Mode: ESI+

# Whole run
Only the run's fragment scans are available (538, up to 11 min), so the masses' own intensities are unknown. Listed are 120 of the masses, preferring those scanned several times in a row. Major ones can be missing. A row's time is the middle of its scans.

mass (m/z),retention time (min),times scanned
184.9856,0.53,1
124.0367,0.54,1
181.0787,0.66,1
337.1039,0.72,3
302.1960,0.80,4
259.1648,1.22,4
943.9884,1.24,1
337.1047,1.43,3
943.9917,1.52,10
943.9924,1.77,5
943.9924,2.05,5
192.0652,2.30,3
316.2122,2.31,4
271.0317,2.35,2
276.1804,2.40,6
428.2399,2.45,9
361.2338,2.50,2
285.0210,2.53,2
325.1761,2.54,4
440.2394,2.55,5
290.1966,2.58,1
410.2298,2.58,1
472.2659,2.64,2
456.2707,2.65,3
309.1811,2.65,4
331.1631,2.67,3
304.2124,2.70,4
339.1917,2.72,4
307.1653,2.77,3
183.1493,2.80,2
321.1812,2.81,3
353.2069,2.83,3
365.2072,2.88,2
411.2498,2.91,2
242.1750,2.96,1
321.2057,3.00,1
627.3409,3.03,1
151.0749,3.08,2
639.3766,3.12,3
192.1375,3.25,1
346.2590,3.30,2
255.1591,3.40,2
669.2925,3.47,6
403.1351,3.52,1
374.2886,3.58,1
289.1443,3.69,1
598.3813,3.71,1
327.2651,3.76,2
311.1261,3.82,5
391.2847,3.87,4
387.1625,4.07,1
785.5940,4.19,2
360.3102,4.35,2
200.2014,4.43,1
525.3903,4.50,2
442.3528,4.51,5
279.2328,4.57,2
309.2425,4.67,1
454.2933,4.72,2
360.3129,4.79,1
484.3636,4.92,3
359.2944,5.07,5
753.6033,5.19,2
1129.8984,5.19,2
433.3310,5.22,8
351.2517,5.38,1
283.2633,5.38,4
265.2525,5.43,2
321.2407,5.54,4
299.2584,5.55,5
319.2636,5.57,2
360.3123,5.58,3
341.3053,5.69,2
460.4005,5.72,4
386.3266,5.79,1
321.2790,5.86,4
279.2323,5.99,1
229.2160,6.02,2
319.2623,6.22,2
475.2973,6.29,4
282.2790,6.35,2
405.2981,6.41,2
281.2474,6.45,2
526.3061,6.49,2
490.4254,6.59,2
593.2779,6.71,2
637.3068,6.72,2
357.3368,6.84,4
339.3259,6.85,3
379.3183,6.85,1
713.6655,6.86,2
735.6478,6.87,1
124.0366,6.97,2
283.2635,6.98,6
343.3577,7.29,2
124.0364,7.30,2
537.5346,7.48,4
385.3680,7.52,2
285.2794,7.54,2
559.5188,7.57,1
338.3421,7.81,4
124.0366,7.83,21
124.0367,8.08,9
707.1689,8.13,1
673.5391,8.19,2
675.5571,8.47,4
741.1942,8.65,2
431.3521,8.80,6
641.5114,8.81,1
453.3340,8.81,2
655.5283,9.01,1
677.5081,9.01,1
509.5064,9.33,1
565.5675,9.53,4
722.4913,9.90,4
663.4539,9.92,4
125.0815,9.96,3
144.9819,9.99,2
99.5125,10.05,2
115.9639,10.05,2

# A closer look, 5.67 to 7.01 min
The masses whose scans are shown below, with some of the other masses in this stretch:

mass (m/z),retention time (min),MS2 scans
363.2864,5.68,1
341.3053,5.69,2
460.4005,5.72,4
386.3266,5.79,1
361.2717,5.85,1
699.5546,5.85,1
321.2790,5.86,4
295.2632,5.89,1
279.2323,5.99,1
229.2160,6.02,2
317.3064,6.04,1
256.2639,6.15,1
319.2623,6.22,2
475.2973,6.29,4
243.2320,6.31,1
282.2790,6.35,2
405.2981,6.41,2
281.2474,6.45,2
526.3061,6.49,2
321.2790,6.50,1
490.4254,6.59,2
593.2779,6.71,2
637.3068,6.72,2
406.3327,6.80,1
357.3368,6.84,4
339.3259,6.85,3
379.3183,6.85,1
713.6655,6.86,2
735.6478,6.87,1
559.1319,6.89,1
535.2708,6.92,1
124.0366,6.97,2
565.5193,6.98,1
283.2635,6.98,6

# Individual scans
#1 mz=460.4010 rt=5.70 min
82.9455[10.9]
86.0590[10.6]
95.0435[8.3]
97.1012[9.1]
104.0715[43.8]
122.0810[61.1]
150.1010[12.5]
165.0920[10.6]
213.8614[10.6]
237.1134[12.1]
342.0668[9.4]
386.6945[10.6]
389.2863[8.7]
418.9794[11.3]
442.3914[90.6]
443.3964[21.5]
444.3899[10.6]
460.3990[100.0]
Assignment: Best ion formula, uncertain: C26H54NO5+.
Peaks:
m/z 86.0590 C4H8NO+
m/z 97.1012 C7H13+
m/z 104.0715 C4H10NO2+
m/z 122.0810 C4H12NO3+
m/z 165.0920 C10H13O2+
m/z 442.3914 C26H52NO4+ (H2O lost)
m/z 460.3990 C26H54NO5+ (precursor)

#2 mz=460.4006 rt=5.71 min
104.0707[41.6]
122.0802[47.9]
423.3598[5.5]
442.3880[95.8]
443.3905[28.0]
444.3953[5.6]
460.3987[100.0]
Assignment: Best ion formula, uncertain: C26H54NO5+.
Peaks:
m/z 104.0707 C4H10NO2+
m/z 122.0802 C4H12NO3+
m/z 442.3880 C26H52NO4+ (H2O lost)
m/z 460.3987 C26H54NO5+ (precursor)

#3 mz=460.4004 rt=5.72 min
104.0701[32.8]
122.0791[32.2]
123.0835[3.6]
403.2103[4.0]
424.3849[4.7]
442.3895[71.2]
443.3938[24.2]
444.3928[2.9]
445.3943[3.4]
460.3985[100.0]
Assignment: A weak lead: Cer 26:0;O4, C26H53NO5, [M+H]+. A better scan would help confirm this.
Peaks:
m/z 104.0701 C4H10NO2+
m/z 442.3895 C26H52NO4+ (H2O lost)
m/z 460.3985 C26H54NO5+ (precursor)

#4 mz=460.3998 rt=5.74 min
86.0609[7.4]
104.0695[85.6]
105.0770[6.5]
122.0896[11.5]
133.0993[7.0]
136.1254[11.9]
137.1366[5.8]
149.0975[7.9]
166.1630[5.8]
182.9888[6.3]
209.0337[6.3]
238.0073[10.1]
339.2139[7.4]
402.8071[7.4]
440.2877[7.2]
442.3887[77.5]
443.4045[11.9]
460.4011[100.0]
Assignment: A weak lead: Cer 26:0;O4, C26H53NO5, [M+H]+.
Peaks:
m/z 86.0609 C4H8NO+
m/z 104.0695 C4H10NO2+
m/z 442.3887 C26H52NO4+ (H2O lost)
m/z 460.4011 C26H54NO5+ (precursor)

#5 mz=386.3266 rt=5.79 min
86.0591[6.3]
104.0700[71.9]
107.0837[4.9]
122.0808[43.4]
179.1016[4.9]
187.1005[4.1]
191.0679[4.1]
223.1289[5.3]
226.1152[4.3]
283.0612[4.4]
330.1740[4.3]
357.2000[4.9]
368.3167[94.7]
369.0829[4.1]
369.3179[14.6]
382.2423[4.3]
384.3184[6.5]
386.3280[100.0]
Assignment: Best ion formula, uncertain: C22H44NO4+. A better scan would help confirm this.
Peaks:
m/z 86.0591 C4H8NO+
m/z 104.0700 C4H10NO2+
m/z 122.0808 C4H12NO3+
m/z 368.3167 C22H42NO3+ (H2O lost)
m/z 386.3280 C22H44NO4+ (precursor)

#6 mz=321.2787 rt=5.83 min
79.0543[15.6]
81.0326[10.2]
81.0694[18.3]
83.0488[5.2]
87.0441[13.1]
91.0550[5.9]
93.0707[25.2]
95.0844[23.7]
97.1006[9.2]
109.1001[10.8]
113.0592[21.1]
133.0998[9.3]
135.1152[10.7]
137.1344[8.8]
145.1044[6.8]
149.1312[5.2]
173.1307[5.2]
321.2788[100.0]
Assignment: C21H37O2+; most likely C21H36O2 as [M+H]+. No structure assigned.
Peaks:
m/z 79.0543 C6H7+
m/z 81.0326 C5H5O+
m/z 81.0694 C6H9+
m/z 83.0488 C5H7O+
m/z 87.0441 C4H7O2+
m/z 91.0550 C7H7+
m/z 93.0707 C7H9+
m/z 95.0844 C7H11+
m/z 97.1006 C7H13+
m/z 109.1001 C8H13+
m/z 113.0592 C6H9O2+
m/z 149.1312 C11H17+
m/z 321.2788 C21H37O2+ (precursor)

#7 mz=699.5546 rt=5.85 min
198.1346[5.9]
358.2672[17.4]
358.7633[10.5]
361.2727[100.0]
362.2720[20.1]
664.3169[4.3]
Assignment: Best ion formula, uncertain: C42H76NaO6+.
Peaks:
m/z 358.2672 C27H34+•

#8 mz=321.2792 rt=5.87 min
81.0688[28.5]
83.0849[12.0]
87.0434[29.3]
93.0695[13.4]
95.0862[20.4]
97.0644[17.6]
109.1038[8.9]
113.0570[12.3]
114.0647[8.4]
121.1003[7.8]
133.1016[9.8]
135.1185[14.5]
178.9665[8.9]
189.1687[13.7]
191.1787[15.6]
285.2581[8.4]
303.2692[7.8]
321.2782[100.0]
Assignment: Ion formula C21H37O2+; adduct and structure open.

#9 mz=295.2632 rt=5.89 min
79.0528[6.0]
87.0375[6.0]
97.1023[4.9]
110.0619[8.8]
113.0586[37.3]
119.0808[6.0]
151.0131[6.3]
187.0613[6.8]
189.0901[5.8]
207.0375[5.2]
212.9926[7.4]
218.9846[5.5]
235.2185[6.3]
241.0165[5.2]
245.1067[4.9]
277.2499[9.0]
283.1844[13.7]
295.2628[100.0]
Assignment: Best ion formula, uncertain: C19H35O2+.

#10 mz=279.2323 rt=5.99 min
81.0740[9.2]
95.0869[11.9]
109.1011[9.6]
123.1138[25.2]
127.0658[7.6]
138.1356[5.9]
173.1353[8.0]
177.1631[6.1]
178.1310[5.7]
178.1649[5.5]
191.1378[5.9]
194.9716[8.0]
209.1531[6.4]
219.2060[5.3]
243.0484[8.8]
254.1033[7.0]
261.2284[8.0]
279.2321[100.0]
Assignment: Best ion formula, uncertain: C18H31O2+.

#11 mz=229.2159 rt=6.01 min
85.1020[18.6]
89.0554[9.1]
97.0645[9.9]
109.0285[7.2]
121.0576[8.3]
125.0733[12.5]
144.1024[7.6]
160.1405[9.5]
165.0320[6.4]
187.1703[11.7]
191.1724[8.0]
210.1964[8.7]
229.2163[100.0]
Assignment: C14H29O2+; most likely C14H28O2 as [M+H]+. No structure assigned.

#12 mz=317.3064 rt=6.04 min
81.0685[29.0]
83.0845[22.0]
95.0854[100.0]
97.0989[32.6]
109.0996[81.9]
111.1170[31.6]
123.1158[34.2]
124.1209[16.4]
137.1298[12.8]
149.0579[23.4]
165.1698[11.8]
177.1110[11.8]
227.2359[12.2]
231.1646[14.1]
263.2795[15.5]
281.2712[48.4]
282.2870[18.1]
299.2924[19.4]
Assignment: Best ion formula, uncertain: C19H41O3+. Much of the strong signal is not assigned to this ion.

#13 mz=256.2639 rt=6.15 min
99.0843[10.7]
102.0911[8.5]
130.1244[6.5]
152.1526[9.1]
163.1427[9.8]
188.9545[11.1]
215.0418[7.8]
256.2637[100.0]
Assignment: Best ion formula, uncertain: C16H34NO+. A better scan would help confirm this.

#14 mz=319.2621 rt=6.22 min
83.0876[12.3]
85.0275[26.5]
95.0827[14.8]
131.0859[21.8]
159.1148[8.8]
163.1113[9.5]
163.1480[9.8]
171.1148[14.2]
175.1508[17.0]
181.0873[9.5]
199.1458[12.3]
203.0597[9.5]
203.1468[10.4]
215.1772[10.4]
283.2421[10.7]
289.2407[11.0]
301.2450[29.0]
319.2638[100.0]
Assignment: Best ion formula, uncertain: C21H35O2+. A better scan would help confirm this.

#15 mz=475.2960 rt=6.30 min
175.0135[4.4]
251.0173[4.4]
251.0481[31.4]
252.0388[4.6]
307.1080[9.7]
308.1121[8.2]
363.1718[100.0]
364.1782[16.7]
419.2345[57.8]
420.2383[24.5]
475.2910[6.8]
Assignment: [M+H]+ of C28H43O4P; best candidate, uncertain: bis(2,4-ditert-butylphenyl) hydrogen phosphate, CC(C)(C)c1ccc(OP(=O)(O)Oc2ccc(C(C)(C)C)cc2C(C)(C)C)c(C(C)(C)C)c1. Class: Organic phosphoric acids and derivatives.
Structure candidates for C28H43O4P [M+H]+, most likely first:
bis(2,4-ditert-butylphenyl) hydrogen phosphate, CC(C)(C)c1ccc(OP(=O)(O)Oc2ccc(C(C)(C)C)cc2C(C)(C)C)c(C(C)(C)C)c1 53%
not listed 47%
Peaks:
m/z 307.1080 C16H20O4P+
m/z 363.1718 C20H28O4P+
m/z 364.1782 C20H29O4P+•
m/z 419.2345 C24H36O4P+ (C4H8 lost)
m/z 475.2910 C28H44O4P+ (precursor)

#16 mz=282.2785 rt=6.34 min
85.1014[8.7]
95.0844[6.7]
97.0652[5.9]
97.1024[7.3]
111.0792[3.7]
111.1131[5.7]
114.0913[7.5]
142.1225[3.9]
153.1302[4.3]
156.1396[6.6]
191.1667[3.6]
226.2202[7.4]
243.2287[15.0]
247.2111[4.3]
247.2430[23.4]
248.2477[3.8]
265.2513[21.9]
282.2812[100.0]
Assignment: Neutral losses: NH3 to 265.2513. Fragments with one fitting formula: 97.0652 C6H9O+, 85.1014 C6H13+.

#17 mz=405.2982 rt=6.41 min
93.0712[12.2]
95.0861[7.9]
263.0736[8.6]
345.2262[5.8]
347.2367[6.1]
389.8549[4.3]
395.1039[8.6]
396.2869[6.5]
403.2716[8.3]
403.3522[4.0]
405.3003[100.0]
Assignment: Ion formula C23H42NaO4+; adduct and structure open. This ion alone may not settle the call.

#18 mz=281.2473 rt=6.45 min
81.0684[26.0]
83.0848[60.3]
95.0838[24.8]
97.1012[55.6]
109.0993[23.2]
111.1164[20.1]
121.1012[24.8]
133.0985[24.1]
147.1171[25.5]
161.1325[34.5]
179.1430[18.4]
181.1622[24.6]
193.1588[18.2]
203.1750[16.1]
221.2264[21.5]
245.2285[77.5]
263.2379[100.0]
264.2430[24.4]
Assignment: C18H33O2+; most likely C18H32O2 as [M+H]+. No structure assigned.
Peaks:
m/z 83.0848 C6H11+
m/z 97.1012 C7H13+
m/z 111.1164 C8H15+
m/z 121.1012 C9H13+
m/z 147.1171 C11H15+
m/z 179.1430 C12H19O+
m/z 193.1588 C13H21O+ (C5H12O lost)
m/z 221.2264 C16H29+ (C2H4O2 lost)
m/z 263.2379 C18H31O+ (H2O lost)

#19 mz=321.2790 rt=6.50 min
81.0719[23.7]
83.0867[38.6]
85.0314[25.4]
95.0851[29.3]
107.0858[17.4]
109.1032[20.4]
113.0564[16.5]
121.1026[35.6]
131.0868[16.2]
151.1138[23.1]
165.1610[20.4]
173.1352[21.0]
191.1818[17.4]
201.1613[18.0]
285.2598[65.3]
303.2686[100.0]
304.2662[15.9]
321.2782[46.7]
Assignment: Best ion formula, uncertain: C21H37O2+. This ion alone may not settle the call.

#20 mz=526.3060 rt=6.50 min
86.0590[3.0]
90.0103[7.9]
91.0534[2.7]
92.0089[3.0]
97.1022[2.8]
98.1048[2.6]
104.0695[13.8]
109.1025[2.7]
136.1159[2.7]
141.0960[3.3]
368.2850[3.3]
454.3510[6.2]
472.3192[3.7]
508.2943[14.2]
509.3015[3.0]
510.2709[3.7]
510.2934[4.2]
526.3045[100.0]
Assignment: Neutral losses: H2O to 508.2943. Fragments with one fitting formula: 104.0695 C4H10NO2+, 91.0534 C7H7+, 86.0590 C4H8NO+. Possible markers: 91.0534 (benzyl or tropylium).

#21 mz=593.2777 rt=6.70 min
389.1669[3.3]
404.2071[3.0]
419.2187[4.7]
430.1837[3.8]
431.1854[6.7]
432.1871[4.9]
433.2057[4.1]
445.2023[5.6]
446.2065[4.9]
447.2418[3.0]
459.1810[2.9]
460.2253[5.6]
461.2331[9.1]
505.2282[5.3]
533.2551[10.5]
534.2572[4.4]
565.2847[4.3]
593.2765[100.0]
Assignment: Best ion formula, uncertain: C35H37N4O5+. Class: Tetrapyrroles and derivatives.
Structure candidates for C35H36N4O5 [M+H]+, most likely first:
C=Cc1c(C)c2[nH]c1=CC1=NC(=CC3=NC(=CC4=C(C)C(=CO)C(=N4)C=2)C(C)=C3CCC(=O)OC)C(CCC(=O)OC)=C1C 22%
C=CC1=C(C)c2cc3[nH]c(cc4nc(cc5[nH]c(cc1n2)c(C)c5CCC(=O)OC)C(CCC(=O)OC)=C4C)c(C)c3C=O 11%
C=CC1=C(C)C2=CC3=NC(=C(C)C3=CO)C=c3[nH]c(c(CCC(=O)OC)c3C)=CC3=NC(=CC1=N2)C(C)=C3CCC(=O)OC 6%
not listed 61%
Peaks:
m/z 389.1669 C27H21N2O+
m/z 419.2187 C27H31O4+
m/z 433.2057 C30H27NO2+•
m/z 446.2065 C26H28N3O4+
m/z 447.2418 C31H31N2O+
m/z 459.1810 C29H23N4O2+
m/z 461.2331 C30H29N4O+
m/z 533.2551 C33H33N4O3+ (C2H4O2 lost)
m/z 593.2765 C35H37N4O5+ (precursor)

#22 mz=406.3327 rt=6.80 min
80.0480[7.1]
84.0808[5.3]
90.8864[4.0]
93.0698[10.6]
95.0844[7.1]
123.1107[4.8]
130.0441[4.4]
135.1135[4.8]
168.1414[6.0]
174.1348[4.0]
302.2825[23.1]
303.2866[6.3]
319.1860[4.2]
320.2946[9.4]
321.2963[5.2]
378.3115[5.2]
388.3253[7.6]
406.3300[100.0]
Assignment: Ion formula C25H44NO3+; adduct and structure open.

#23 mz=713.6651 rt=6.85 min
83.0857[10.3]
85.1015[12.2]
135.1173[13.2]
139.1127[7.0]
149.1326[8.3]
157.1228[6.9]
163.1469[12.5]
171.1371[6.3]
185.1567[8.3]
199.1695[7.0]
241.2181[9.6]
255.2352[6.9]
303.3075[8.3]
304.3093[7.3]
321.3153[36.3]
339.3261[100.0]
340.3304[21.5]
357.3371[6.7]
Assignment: Ion formula C44H89O6+; adduct and structure open. Class: Fatty Acyls.
Peaks:
m/z 83.0857 C6H11+
m/z 85.1015 C6H13+
m/z 135.1173 C10H15+
m/z 149.1326 C11H17+
m/z 157.1228 C9H17O2+
m/z 163.1469 C12H19+
m/z 171.1371 C10H19O2+
m/z 199.1695 C12H23O2+
m/z 321.3153 C22H41O+
m/z 339.3261 C22H43O2+
m/z 357.3371 C22H45O3+

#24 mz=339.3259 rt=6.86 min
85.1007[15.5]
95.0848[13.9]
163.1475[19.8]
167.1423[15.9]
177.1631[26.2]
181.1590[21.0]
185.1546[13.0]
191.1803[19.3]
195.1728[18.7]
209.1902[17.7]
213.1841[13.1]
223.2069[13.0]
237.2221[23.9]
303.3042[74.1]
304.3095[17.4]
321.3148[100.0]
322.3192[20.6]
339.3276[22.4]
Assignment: Ion formula C22H43O2+; adduct and structure open.
Peaks:
m/z 85.1007 C6H13+
m/z 95.0848 C7H11+
m/z 163.1475 C12H19+
m/z 167.1423 C11H19O+
m/z 177.1631 C13H21+
m/z 181.1590 C12H21O+
m/z 185.1546 C11H21O2+
m/z 195.1728 C13H23O+
m/z 209.1902 C14H25O+
m/z 213.1841 C13H25O2+
m/z 223.2069 C15H27O+
m/z 237.2221 C16H29O+
m/z 303.3042 C22H39+ (2 H2O lost)
m/z 321.3148 C22H41O+ (H2O lost)
m/z 339.3276 C22H43O2+ (precursor)

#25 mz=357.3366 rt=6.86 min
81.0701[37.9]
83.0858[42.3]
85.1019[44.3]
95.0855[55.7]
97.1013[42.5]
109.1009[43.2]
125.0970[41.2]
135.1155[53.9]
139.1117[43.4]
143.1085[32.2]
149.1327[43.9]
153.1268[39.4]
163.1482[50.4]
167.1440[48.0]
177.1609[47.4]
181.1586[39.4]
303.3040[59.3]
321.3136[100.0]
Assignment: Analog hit: 16-hydroxypalmitic acid | O=C(O)CCCCCCCCCCCCCCCO | [M+H]+ | delta +84.0939 | +C6H12. So [M+H]+ of C22H44O3. Treat the relationship as a lead only.
Peaks:
m/z 81.0701 C6H9+
m/z 83.0858 C6H11+
m/z 85.1019 C6H13+
m/z 95.0855 C7H11+
m/z 97.1013 C7H13+
m/z 109.1009 C8H13+
m/z 125.0970 C8H13O+
m/z 139.1117 C9H15O+
m/z 149.1327 C11H17+
m/z 153.1268 C10H17O+
m/z 163.1482 C12H19+
m/z 167.1440 C11H19O+
m/z 181.1586 C12H21O+
m/z 303.3040 C22H39+ (3 H2O lost)
m/z 321.3136 C22H41O+ (2 H2O lost)

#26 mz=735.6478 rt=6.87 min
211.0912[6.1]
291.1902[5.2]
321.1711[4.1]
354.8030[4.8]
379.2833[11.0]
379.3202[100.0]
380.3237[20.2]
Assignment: Comes out with scan 25, and the two masses fit one molecule, C22H44O3, as [M+H]+ there and [2M+Na]+ here. The ion is then C44H88NaO6+.

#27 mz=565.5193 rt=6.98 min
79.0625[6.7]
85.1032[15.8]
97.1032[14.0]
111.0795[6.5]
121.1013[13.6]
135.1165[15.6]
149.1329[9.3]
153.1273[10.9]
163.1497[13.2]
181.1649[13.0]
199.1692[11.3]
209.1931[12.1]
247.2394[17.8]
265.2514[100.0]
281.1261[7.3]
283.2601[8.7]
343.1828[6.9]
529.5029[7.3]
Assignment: Ion formula C36H69O4+; adduct and structure open.
Peaks:
m/z 111.0795 C7H11O+
m/z 121.1013 C9H13+
m/z 135.1165 C10H15+
m/z 149.1329 C11H17+
m/z 153.1273 C10H17O+
m/z 199.1692 C12H23O2+
m/z 265.2514 C18H33O+

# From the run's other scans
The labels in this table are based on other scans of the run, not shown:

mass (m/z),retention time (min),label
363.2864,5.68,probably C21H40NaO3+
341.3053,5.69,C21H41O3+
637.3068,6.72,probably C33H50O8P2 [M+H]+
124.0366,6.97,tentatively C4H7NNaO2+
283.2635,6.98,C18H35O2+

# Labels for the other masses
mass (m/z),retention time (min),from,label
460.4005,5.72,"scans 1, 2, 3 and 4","tentatively Cer 26:0;O4, C26H53NO5 [M+H]+"
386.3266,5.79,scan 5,tentatively C22H44NO4+
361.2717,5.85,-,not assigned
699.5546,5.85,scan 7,tentatively C42H76NaO6+
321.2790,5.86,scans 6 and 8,probably C21H36O2 [M+H]+
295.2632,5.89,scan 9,tentatively C19H35O2+
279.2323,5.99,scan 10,tentatively C18H31O2+
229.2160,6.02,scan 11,probably C14H28O2 [M+H]+
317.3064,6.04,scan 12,tentatively C19H41O3+ (the spectrum may be mixed)
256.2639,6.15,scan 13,tentatively C16H34NO+
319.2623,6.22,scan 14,tentatively C21H35O2+
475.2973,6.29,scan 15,"tentatively bis(2,4-ditert-butylphenyl) hydrogen phosphate, C28H43O4P [M+H]+, usually a lab contaminant"
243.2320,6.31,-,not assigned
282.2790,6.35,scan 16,not assigned
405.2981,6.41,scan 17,probably C23H42NaO4+
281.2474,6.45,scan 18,probably C18H32O2 [M+H]+
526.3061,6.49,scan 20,not assigned
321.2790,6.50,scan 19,tentatively C21H37O2+
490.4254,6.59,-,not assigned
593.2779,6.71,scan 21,tentatively C35H37N4O5+
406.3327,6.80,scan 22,probably C25H44NO3+
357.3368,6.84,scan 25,probably C22H44O3 [M+H]+
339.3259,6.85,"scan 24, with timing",probably [M+H-H2O]+ of the molecule that gives 357.3368 (C22H44O3)
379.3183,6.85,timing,probably [M+Na]+ of the molecule that gives 357.3368 (C22H44O3)
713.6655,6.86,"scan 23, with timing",probably [2M+H]+ of the molecule that gives 357.3368 (C22H44O3)
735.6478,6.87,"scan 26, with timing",probably [2M+Na]+ of the molecule that gives 357.3368 (C22H44O3)
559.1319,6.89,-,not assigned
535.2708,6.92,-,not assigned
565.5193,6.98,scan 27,C36H69O4+

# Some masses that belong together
- At 6.84 min, 5 masses probably come from one molecule, C22H44O3: 357.3368 [M+H]+, 379.3183 [M+Na]+, 339.3259 [M+H-H2O]+, 713.6655 [2M+H]+ and 735.6478 [2M+Na]+.